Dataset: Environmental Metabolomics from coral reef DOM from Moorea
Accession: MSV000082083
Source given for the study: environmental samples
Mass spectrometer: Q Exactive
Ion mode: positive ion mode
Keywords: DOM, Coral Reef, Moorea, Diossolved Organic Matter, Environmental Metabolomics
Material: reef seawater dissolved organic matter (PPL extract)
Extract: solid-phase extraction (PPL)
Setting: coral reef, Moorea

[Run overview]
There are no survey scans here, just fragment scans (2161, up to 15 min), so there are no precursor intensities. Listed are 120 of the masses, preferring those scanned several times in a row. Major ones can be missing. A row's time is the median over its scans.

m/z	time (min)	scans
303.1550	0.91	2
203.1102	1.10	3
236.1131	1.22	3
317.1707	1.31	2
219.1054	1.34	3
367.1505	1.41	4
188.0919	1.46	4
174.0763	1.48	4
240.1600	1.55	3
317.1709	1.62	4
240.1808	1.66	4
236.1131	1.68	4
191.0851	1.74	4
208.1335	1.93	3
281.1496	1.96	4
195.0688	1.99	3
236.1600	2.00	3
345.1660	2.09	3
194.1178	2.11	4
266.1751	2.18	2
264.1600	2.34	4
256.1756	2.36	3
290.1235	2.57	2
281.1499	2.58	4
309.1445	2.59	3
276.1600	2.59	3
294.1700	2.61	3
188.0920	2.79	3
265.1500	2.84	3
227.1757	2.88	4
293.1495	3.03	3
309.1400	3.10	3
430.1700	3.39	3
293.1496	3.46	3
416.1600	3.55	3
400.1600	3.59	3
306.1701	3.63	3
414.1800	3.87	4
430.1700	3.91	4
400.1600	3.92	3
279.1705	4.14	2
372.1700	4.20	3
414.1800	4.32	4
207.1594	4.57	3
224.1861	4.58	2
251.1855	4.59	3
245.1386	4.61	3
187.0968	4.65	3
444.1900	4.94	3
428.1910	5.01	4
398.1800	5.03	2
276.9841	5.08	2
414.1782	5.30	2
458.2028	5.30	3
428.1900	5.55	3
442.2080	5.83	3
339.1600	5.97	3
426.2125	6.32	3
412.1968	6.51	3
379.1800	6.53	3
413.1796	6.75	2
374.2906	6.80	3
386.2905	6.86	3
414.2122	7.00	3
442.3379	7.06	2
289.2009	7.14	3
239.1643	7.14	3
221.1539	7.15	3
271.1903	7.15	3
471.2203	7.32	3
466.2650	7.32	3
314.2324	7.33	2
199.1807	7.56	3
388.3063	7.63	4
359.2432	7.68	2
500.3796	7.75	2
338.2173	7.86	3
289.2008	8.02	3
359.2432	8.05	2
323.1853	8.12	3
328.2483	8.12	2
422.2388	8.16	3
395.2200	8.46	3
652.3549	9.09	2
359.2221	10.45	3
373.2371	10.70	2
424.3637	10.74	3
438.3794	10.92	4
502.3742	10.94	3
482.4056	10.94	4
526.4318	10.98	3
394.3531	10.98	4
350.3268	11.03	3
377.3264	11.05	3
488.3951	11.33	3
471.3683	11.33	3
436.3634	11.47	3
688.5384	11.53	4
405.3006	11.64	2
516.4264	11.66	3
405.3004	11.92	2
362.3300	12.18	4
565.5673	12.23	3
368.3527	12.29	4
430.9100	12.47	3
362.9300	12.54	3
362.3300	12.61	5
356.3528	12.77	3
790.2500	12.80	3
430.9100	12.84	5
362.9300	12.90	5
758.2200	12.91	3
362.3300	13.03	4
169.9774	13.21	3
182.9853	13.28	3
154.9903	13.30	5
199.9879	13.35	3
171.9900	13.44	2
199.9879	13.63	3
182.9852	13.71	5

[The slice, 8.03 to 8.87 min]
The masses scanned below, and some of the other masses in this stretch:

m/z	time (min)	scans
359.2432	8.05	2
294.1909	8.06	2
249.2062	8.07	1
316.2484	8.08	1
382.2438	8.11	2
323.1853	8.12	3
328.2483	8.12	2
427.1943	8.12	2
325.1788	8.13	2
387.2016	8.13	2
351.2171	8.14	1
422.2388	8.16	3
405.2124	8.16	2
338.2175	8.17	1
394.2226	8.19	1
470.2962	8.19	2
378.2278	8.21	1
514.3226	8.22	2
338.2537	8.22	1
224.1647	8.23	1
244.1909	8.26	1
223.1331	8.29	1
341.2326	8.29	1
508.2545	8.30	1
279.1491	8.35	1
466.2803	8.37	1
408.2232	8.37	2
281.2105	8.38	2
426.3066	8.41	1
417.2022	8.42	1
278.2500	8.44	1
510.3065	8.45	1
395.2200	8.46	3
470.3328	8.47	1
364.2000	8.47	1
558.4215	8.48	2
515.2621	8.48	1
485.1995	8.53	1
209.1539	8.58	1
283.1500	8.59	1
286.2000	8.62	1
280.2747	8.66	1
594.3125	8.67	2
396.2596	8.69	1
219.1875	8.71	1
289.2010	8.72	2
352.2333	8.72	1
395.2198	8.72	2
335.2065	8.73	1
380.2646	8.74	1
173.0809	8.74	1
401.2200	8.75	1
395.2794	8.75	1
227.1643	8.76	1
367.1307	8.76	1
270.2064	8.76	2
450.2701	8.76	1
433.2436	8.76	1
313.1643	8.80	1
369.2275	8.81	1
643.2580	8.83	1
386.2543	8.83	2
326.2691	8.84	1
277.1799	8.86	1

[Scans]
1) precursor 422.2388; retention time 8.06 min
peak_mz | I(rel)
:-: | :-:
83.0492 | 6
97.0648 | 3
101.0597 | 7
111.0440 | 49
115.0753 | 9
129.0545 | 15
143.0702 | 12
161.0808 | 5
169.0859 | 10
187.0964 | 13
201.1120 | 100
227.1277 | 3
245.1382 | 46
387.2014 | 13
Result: Ion C19H36NO9+, likely [M+NH4]+ of C19H32O9; structure open.
Peak formulas, by exact mass: m/z 83.0492 C5H7O+ | m/z 101.0597 C5H9O2+ | m/z 111.0440 C6H7O2+ | m/z 115.0753 C6H11O2+ | m/z 129.0545 C6H9O3+ | m/z 143.0702 C7H11O3+ | m/z 161.0808 C7H13O4+ | m/z 169.0859 C9H13O3+ | m/z 187.0964 C9H15O4+ | m/z 201.1120 C10H17O4+ | m/z 245.1382 C12H21O5+ | m/z 387.2014 C19H31O8+

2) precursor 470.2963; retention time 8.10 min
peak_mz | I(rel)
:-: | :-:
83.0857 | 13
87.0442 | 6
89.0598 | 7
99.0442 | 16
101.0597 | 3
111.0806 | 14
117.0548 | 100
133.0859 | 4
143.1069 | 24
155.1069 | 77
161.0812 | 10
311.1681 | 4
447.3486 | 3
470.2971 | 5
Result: Ion C21H44NO10+, likely [M+NH4]+ of C21H40O10; structure open.
Structure candidates for C21H40O10 [M+NH4]+, most likely first: COC(=O)CCCCCCOCCOCCOCCOCCOCCOCC(=O)OC (in silico) (10%) | other (90%)
Peak formulas, by exact mass: m/z 83.0857 C6H11+ | m/z 87.0442 C4H7O2+ | m/z 89.0598 C4H9O2+ | m/z 99.0442 C5H7O2+ | m/z 111.0806 C7H11O+ | m/z 117.0548 C5H9O3+ | m/z 133.0859 C6H13O3+ | m/z 143.1069 C8H15O2+ | m/z 155.1069 C9H15O2+ | m/z 161.0812 C7H13O4+ | m/z 470.2971 C21H44NO10+ (precursor)

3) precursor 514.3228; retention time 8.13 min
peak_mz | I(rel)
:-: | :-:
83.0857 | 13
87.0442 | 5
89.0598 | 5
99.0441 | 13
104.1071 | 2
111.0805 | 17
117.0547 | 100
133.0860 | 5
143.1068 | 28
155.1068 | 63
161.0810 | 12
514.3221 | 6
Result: Ion C23H48NO11+, likely [M+NH4]+ of C23H44O11; structure open.
Peak formulas, by exact mass: m/z 83.0857 C6H11+ | m/z 87.0442 C4H7O2+ | m/z 89.0598 C4H9O2+ | m/z 99.0441 C5H7O2+ | m/z 111.0805 C7H11O+ | m/z 117.0547 C5H9O3+ | m/z 133.0860 C6H13O3+ | m/z 143.1068 C8H15O2+ | m/z 155.1068 C9H15O2+ | m/z 161.0810 C7H13O4+ | m/z 514.3221 C23H48NO11+ (precursor)

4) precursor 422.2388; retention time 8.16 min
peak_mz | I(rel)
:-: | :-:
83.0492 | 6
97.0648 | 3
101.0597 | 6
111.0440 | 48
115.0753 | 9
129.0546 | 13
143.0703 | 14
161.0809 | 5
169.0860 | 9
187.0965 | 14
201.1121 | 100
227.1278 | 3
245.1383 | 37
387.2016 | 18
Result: Ion C19H36NO9+, likely [M+NH4]+ of C19H32O9; structure open.
Peak formulas, by exact mass: m/z 83.0492 C5H7O+ | m/z 101.0597 C5H9O2+ | m/z 111.0440 C6H7O2+ | m/z 115.0753 C6H11O2+ | m/z 129.0546 C6H9O3+ | m/z 143.0703 C7H11O3+ | m/z 161.0809 C7H13O4+ | m/z 169.0860 C9H13O3+ | m/z 187.0965 C9H15O4+ | m/z 201.1121 C10H17O4+ | m/z 245.1383 C12H21O5+ | m/z 387.2016 C19H31O8+

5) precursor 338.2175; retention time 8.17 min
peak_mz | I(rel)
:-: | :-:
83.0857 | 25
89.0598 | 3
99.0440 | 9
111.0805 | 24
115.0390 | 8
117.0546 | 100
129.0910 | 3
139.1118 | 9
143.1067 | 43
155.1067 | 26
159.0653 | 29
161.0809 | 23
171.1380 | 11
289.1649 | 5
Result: Ion C15H32NO7+, likely [M+NH4]+ of C15H28O7; structure open.
Peak formulas, by exact mass: m/z 83.0857 C6H11+ | m/z 99.0440 C5H7O2+ | m/z 111.0805 C7H11O+ | m/z 115.0390 C5H7O3+ | m/z 117.0546 C5H9O3+ | m/z 139.1118 C9H15O+ | m/z 143.1067 C8H15O2+ | m/z 155.1067 C9H15O2+ | m/z 159.0653 C7H11O4+ | m/z 161.0809 C7H13O4+ | m/z 171.1380 C10H19O2+ | m/z 289.1649 C14H25O6+

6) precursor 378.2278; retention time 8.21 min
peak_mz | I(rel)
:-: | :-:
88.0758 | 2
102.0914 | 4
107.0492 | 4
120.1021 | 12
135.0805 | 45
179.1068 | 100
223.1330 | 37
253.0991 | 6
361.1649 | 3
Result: Likely CC(C)(c1ccc(OCCO)cc1)c1ccc(OCCOCCO)cc1 (C21H28O5, [M+NH4]+).
Structure candidates for C21H28O5 [M+NH4]+, most likely first: CC(C)(c1ccc(OCCO)cc1)c1ccc(OCCOCCO)cc1 (80%) | other (20%)
Peak formulas, by exact mass: m/z 107.0492 C7H7O+ | m/z 135.0805 C9H11O+ | m/z 179.1068 C11H15O2+ from *C(C)(C)c1ccc(OCCO)cc1 | m/z 223.1330 C13H19O3+ from *C(C)(C)c1ccc(OCCOCCO)cc1

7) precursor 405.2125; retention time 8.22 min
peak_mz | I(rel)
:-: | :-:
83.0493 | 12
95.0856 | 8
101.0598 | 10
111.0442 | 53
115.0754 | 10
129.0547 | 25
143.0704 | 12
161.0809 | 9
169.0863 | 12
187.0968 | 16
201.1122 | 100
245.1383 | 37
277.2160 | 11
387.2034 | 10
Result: Appears at about the same time as scan 1, and the two masses fit one molecule, C19H32O9, as [M+NH4]+ there and [M+H]+ here. That would make the ion C19H33O9+.
Peak formulas, by exact mass: m/z 83.0493 C5H7O+ | m/z 95.0856 C7H11+ | m/z 101.0598 C5H9O2+ | m/z 111.0442 C6H7O2+ | m/z 115.0754 C6H11O2+ | m/z 129.0547 C6H9O3+ | m/z 143.0704 C7H11O3+ | m/z 161.0809 C7H13O4+ | m/z 169.0863 C9H13O3+ | m/z 187.0968 C9H15O4+ | m/z 201.1122 C10H17O4+ | m/z 245.1383 C12H21O5+

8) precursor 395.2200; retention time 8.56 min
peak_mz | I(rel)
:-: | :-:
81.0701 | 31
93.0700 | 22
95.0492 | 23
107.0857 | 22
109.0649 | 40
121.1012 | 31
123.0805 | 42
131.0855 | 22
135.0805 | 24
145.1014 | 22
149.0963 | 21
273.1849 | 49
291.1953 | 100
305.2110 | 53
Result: Fragments with one fitting formula: 149.0963 C10H13O+, 145.1014 C11H13+, 135.0805 C9H11O+, 131.0855 C10H11+, 123.0805 C8H11O+, 121.1012 C9H13+, 109.0649 C7H9O+, 107.0857 C8H11+, 95.0492 C6H7O+, 93.0700 C7H9+, 81.0701 C6H9+.

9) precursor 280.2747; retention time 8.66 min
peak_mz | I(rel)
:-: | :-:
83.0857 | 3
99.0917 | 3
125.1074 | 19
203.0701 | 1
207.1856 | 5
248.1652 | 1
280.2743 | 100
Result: Tentative composition C17H34N3+.
Peak formulas, by exact mass: m/z 83.0857 C6H11+ | m/z 99.0917 C5H11N2+ | m/z 125.1074 C7H13N2+ | m/z 207.1856 C13H23N2+ | m/z 280.2743 C17H34N3+ (precursor)

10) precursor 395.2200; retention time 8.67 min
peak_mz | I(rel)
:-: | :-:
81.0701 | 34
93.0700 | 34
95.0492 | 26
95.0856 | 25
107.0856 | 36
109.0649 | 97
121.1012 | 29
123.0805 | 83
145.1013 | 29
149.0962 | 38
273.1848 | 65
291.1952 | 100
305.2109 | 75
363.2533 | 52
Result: Fragments with one fitting formula: 149.0962 C10H13O+, 145.1013 C11H13+, 123.0805 C8H11O+, 121.1012 C9H13+, 109.0649 C7H9O+, 107.0856 C8H11+, 95.0856 C7H11+, 95.0492 C6H7O+, 93.0700 C7H9+, 81.0701 C6H9+.

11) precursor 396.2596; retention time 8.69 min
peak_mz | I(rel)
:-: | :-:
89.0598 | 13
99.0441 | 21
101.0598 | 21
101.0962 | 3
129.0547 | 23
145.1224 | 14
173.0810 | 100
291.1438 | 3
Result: Ion C18H38NO8+, likely [M+NH4]+ of C18H34O8; structure open.
Structure candidates for C18H34O8 [M+NH4]+, most likely first: CCCCOCCOCCOCCOCCOC(=O)CCCC(=O)OC (in silico) (19%) | other (81%)
Peak formulas, by exact mass: m/z 89.0598 C4H9O2+ | m/z 99.0441 C5H7O2+ | m/z 101.0598 C5H9O2+ | m/z 129.0547 C6H9O3+ | m/z 145.1224 C8H17O2+ | m/z 173.0810 C8H13O4+

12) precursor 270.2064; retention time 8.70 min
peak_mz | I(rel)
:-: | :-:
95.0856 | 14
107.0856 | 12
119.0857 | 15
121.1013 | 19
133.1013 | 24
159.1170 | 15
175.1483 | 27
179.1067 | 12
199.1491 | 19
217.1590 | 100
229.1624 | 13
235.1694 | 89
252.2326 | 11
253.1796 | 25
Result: Ion C15H28NO3+, likely [M+NH4]+ of C15H24O3; structure open.
Peak formulas, by exact mass: m/z 95.0856 C7H11+ | m/z 107.0856 C8H11+ | m/z 119.0857 C9H11+ | m/z 121.1013 C9H13+ | m/z 133.1013 C10H13+ | m/z 159.1170 C12H15+ | m/z 175.1483 C13H19+ | m/z 199.1491 C15H19+ | m/z 217.1590 C15H21O+ | m/z 235.1694 C15H23O2+ | m/z 253.1796 C15H25O3+

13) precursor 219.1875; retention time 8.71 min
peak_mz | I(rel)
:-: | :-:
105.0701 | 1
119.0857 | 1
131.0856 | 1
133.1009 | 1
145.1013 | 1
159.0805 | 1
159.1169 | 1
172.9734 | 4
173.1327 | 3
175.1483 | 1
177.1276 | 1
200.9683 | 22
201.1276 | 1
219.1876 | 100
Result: Fragments with one fitting formula: 173.1327 C13H17+, 159.1169 C12H15+, 145.1013 C11H13+, 131.0856 C10H11+.

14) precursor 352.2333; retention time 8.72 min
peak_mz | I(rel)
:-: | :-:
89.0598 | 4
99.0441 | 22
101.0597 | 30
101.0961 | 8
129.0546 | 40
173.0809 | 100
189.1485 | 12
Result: Ion C16H34NO7+, likely [M+NH4]+ of C16H30O7; structure open.
Structure candidates for C16H30O7 [M+NH4]+, most likely first: CCCCOCCOCCOCCOC(=O)CCCC(=O)OC (in silico) (18%) | other (82%)
Peak formulas, by exact mass: m/z 99.0441 C5H7O2+ | m/z 101.0597 C5H9O2+ | m/z 101.0961 C6H13O+ | m/z 129.0546 C6H9O3+ | m/z 173.0809 C8H13O4+ | m/z 189.1485 C10H21O3+

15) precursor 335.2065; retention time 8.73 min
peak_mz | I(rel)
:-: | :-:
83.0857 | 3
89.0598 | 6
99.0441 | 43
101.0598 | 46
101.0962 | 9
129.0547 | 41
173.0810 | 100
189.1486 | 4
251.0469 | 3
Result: Comes out with scan 14, and together they fit one molecule, C16H30O7, as [M+NH4]+ there and [M+H]+ here. That would make the ion C16H31O7+.
Structure candidates for C16H30O7 [M+H]+, most likely first: CCCCOCCOCCOCCOC(=O)CCCC(=O)OC (in silico) (15%) | other (85%)
Peak formulas, by exact mass: m/z 89.0598 C4H9O2+ | m/z 99.0441 C5H7O2+ | m/z 101.0598 C5H9O2+ | m/z 101.0962 C6H13O+ | m/z 129.0547 C6H9O3+ | m/z 173.0810 C8H13O4+ | m/z 189.1486 C10H21O3+

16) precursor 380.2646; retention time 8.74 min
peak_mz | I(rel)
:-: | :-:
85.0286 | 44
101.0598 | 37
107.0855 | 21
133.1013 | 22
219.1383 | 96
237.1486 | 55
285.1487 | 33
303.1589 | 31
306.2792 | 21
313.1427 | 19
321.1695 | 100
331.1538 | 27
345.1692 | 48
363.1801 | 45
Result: Tentative composition C18H38NO7+.

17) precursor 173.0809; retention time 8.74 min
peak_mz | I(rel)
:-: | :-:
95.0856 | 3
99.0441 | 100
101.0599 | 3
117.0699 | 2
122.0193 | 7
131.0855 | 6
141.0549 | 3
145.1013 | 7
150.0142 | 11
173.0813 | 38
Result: Tentative composition C8H13O4+.
Peak formulas, by exact mass: m/z 99.0441 C5H7O2+ | m/z 173.0813 C8H13O4+ (precursor)

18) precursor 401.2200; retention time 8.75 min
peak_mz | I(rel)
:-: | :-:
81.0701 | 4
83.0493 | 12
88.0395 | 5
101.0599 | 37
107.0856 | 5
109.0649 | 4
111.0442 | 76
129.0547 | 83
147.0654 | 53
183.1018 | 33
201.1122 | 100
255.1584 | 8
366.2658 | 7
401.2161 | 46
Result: Possibly a dimer of the ion at 201.1122. Fragments with one fitting formula: 147.0654 C6H11O4+, 129.0547 C6H9O3+, 111.0442 C6H7O2+, 107.0856 C8H11+, 101.0599 C5H9O2+, 83.0493 C5H7O+.

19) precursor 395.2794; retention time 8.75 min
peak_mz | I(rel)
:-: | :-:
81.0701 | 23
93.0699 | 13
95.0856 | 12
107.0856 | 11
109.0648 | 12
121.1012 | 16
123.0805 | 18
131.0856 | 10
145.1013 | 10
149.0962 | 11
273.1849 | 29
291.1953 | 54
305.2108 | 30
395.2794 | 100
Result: Ion formula C23H39O5+; adduct and structure open.
Peak formulas, by exact mass: m/z 81.0701 C6H9+ | m/z 93.0699 C7H9+ | m/z 95.0856 C7H11+ | m/z 107.0856 C8H11+ | m/z 109.0648 C7H9O+ | m/z 121.1012 C9H13+ | m/z 123.0805 C8H11O+ | m/z 131.0856 C10H11+ | m/z 145.1013 C11H13+ | m/z 149.0962 C10H13O+ | m/z 291.1953 C18H27O3+ | m/z 305.2108 C19H29O3+ | m/z 395.2794 C23H39O5+ (precursor)

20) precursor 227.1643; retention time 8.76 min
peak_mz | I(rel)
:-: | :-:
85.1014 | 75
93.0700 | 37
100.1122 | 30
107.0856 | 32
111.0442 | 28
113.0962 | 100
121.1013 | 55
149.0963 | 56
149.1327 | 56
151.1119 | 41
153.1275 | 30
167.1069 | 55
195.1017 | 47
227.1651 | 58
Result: Ion C13H23O3+, likely [M+H]+ of C13H22O3; structure open.
Peak formulas, by exact mass: m/z 85.1014 C6H13+ | m/z 93.0700 C7H9+ | m/z 107.0856 C8H11+ | m/z 111.0442 C6H7O2+ | m/z 113.0962 C7H13O+ | m/z 121.1013 C9H13+ | m/z 149.0963 C10H13O+ | m/z 149.1327 C11H17+ | m/z 151.1119 C10H15O+ | m/z 153.1275 C10H17O+ | m/z 167.1069 C10H15O2+ | m/z 227.1651 C13H23O3+ (precursor)

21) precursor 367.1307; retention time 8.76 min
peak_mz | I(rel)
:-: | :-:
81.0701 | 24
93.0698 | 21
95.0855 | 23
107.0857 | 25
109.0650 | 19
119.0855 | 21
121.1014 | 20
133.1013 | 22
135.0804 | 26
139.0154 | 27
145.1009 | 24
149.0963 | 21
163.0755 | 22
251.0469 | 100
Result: Ion C20H24KO4+, likely [M+K]+ of C20H24O4; structure open.
Peak formulas, by exact mass: m/z 81.0701 C6H9+ | m/z 93.0698 C7H9+ | m/z 95.0855 C7H11+ | m/z 107.0857 C8H11+ | m/z 109.0650 C7H9O+ | m/z 119.0855 C9H11+ | m/z 121.1014 C9H13+ | m/z 133.1013 C10H13+ | m/z 135.0804 C9H11O+ | m/z 139.0154 C5H8KO2+ | m/z 145.1009 C11H13+ | m/z 149.0963 C10H13O+ | m/z 163.0755 C10H11O2+ | m/z 251.0469 C14H12KO2+

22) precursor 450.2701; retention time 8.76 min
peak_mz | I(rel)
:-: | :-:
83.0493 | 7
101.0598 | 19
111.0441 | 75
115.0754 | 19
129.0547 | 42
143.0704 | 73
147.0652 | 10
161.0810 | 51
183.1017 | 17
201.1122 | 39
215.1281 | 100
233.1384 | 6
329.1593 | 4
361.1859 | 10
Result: Ion C21H40NO9+, likely [M+NH4]+ of C21H36O9; structure open.
Peak formulas, by exact mass: m/z 83.0493 C5H7O+ | m/z 101.0598 C5H9O2+ | m/z 111.0441 C6H7O2+ | m/z 115.0754 C6H11O2+ | m/z 129.0547 C6H9O3+ | m/z 143.0704 C7H11O3+ | m/z 147.0652 C6H11O4+ | m/z 161.0810 C7H13O4+ | m/z 183.1017 C10H15O3+ | m/z 201.1122 C10H17O4+ | m/z 215.1281 C11H19O4+ | m/z 233.1384 C11H21O5+ | m/z 361.1859 C17H29O8+

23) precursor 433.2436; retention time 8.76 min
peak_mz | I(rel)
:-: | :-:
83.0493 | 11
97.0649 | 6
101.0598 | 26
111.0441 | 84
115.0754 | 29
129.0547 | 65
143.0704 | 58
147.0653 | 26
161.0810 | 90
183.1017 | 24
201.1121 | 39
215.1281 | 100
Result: Appears at about the same time as scan 22, and the two masses fit one molecule, C21H36O9, as [M+NH4]+ there and [M+H]+ here. So this ion is probably C21H37O9+.
Peak formulas, by exact mass: m/z 83.0493 C5H7O+ | m/z 97.0649 C6H9O+ | m/z 101.0598 C5H9O2+ | m/z 111.0441 C6H7O2+ | m/z 115.0754 C6H11O2+ | m/z 129.0547 C6H9O3+ | m/z 143.0704 C7H11O3+ | m/z 147.0653 C6H11O4+ | m/z 161.0810 C7H13O4+ | m/z 183.1017 C10H15O3+ | m/z 201.1121 C10H17O4+ | m/z 215.1281 C11H19O4+

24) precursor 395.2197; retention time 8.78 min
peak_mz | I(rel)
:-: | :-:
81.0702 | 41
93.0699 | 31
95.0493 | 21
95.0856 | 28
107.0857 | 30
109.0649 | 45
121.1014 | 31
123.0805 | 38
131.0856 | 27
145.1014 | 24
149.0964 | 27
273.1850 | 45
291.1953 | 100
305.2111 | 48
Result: Fragments with one fitting formula: 149.0964 C10H13O+, 145.1014 C11H13+, 131.0856 C10H11+, 123.0805 C8H11O+, 121.1014 C9H13+, 109.0649 C7H9O+, 107.0857 C8H11+, 95.0856 C7H11+, 95.0493 C6H7O+, 93.0699 C7H9+, 81.0702 C6H9+. Formula candidates: C23H32NaO4+ 0.13.

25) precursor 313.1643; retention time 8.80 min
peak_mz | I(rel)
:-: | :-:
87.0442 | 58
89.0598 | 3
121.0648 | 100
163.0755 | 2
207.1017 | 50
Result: Ion C16H25O6+, likely [M+H]+ of C16H24O6; structure open.
Structure candidates for C16H24O6 [M+H]+, most likely first: COc1ccc(CCC(=O)OCCOCCOCCO)cc1 (in silico) (16%) | other (84%)
Peak formulas, by exact mass: m/z 87.0442 C4H7O2+ | m/z 121.0648 C8H9O+ | m/z 207.1017 C12H15O3+

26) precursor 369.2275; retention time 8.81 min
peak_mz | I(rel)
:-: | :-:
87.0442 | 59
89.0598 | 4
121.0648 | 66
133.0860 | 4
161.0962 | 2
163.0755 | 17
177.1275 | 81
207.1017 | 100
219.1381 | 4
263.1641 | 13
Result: Ion formula C20H33O6+; adduct and structure open.
Peak formulas, by exact mass: m/z 87.0442 C4H7O2+ | m/z 121.0648 C8H9O+ | m/z 163.0755 C10H11O2+ | m/z 177.1275 C12H17O+ | m/z 207.1017 C12H15O3+ | m/z 219.1381 C14H19O2+ | m/z 263.1641 C16H23O3+

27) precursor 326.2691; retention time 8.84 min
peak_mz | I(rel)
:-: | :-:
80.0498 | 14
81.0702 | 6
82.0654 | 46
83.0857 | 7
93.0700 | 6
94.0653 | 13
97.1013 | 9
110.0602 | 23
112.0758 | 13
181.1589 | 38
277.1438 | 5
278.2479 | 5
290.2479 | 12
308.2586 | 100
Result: Ion formula C19H36NO3+; adduct and structure open.
Peak formulas, by exact mass: m/z 80.0498 C5H6N+ | m/z 81.0702 C6H9+ | m/z 82.0654 C5H8N+ | m/z 83.0857 C6H11+ | m/z 93.0700 C7H9+ | m/z 94.0653 C6H8N+ | m/z 97.1013 C7H13+ | m/z 110.0602 C6H8NO+ | m/z 112.0758 C6H10NO+ | m/z 181.1589 C12H21O+ | m/z 278.2479 C18H32NO+ | m/z 290.2479 C19H32NO+ | m/z 308.2586 C19H34NO2+

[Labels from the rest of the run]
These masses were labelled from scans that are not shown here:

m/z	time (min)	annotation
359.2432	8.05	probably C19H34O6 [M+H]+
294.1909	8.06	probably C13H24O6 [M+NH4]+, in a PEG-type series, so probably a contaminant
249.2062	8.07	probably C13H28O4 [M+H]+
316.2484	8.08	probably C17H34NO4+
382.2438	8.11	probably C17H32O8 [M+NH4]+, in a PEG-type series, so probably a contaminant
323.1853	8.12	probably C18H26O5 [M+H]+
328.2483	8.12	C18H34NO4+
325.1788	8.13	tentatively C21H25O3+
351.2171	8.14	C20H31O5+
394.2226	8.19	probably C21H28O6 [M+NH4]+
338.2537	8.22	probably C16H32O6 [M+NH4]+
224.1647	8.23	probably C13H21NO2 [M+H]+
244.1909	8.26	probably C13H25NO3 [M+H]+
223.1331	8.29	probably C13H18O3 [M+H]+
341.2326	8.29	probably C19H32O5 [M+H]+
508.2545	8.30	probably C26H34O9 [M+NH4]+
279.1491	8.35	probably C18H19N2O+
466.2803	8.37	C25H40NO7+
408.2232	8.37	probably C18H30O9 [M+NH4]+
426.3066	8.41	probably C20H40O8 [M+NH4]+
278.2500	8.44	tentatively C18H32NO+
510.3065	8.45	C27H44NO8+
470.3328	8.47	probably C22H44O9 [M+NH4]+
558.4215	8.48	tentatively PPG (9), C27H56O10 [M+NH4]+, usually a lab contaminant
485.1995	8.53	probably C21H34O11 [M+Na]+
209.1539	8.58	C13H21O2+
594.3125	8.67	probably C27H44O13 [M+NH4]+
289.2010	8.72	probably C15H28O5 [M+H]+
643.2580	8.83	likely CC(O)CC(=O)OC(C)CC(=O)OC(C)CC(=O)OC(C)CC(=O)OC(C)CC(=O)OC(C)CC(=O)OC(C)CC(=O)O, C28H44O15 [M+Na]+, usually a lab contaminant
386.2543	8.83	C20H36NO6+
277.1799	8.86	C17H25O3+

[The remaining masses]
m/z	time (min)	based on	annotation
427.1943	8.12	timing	probably [M+Na]+ of the molecule that gives 405.2124 (C19H32O9)
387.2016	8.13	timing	probably [M+H-H2O]+ of the molecule that gives 405.2124 (C19H32O9)
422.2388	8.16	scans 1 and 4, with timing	probably [M+NH4]+ of the molecule that gives 405.2124 (C19H32O9)
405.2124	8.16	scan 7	probably C19H32O9 [M+H]+
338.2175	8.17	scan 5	probably C15H28O7 [M+NH4]+, in a PEG-type series, so probably a contaminant
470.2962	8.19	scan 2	probably C21H40O10 [M+NH4]+, in a PEG-type series, so probably a contaminant
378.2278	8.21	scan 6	likely CC(C)(c1ccc(OCCO)cc1)c1ccc(OCCOCCO)cc1, C21H28O5 [M+NH4]+, usually a lab contaminant
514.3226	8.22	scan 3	probably C23H44O11 [M+NH4]+, in a PEG-type series, so probably a contaminant
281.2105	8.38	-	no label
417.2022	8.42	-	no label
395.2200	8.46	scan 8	no label
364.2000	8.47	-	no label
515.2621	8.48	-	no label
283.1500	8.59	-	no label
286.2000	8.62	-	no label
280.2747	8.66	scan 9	tentatively C17H34N3+
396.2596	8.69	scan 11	probably C18H34O8 [M+NH4]+
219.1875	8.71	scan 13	no label
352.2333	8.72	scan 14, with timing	probably [M+NH4]+ of the molecule that gives 335.2065 (C16H30O7)
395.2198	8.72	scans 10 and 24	no label
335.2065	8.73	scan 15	probably C16H30O7 [M+H]+
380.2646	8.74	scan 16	tentatively C18H38NO7+
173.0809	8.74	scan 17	tentatively C8H13O4+
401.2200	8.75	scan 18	no label
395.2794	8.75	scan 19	C23H39O5+
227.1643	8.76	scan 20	probably C13H22O3 [M+H]+
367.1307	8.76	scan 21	probably C20H24O4 [M+K]+
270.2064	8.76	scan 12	probably C15H24O3 [M+NH4]+
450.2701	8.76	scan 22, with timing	probably [M+NH4]+ of the molecule that gives 433.2436 (C21H36O9)
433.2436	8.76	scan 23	probably C21H36O9 [M+H]+
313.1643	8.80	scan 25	probably C16H24O6 [M+H]+
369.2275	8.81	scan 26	C20H33O6+
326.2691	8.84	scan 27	C19H36NO3+

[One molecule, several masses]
- At 8.16 min, 4 masses probably come from one molecule, C19H32O9: 405.2124 [M+H]+, 427.1943 [M+Na]+, 422.2388 [M+NH4]+ and 387.2016 [M+H-H2O]+.
- At 8.73 min, 2 masses probably come from one molecule, C16H30O7: 335.2065 [M+H]+ and 352.2333 [M+NH4]+.
- At 8.76 min, 2 masses probably come from one molecule, C21H36O9: 433.2436 [M+H]+ and 450.2701 [M+NH4]+.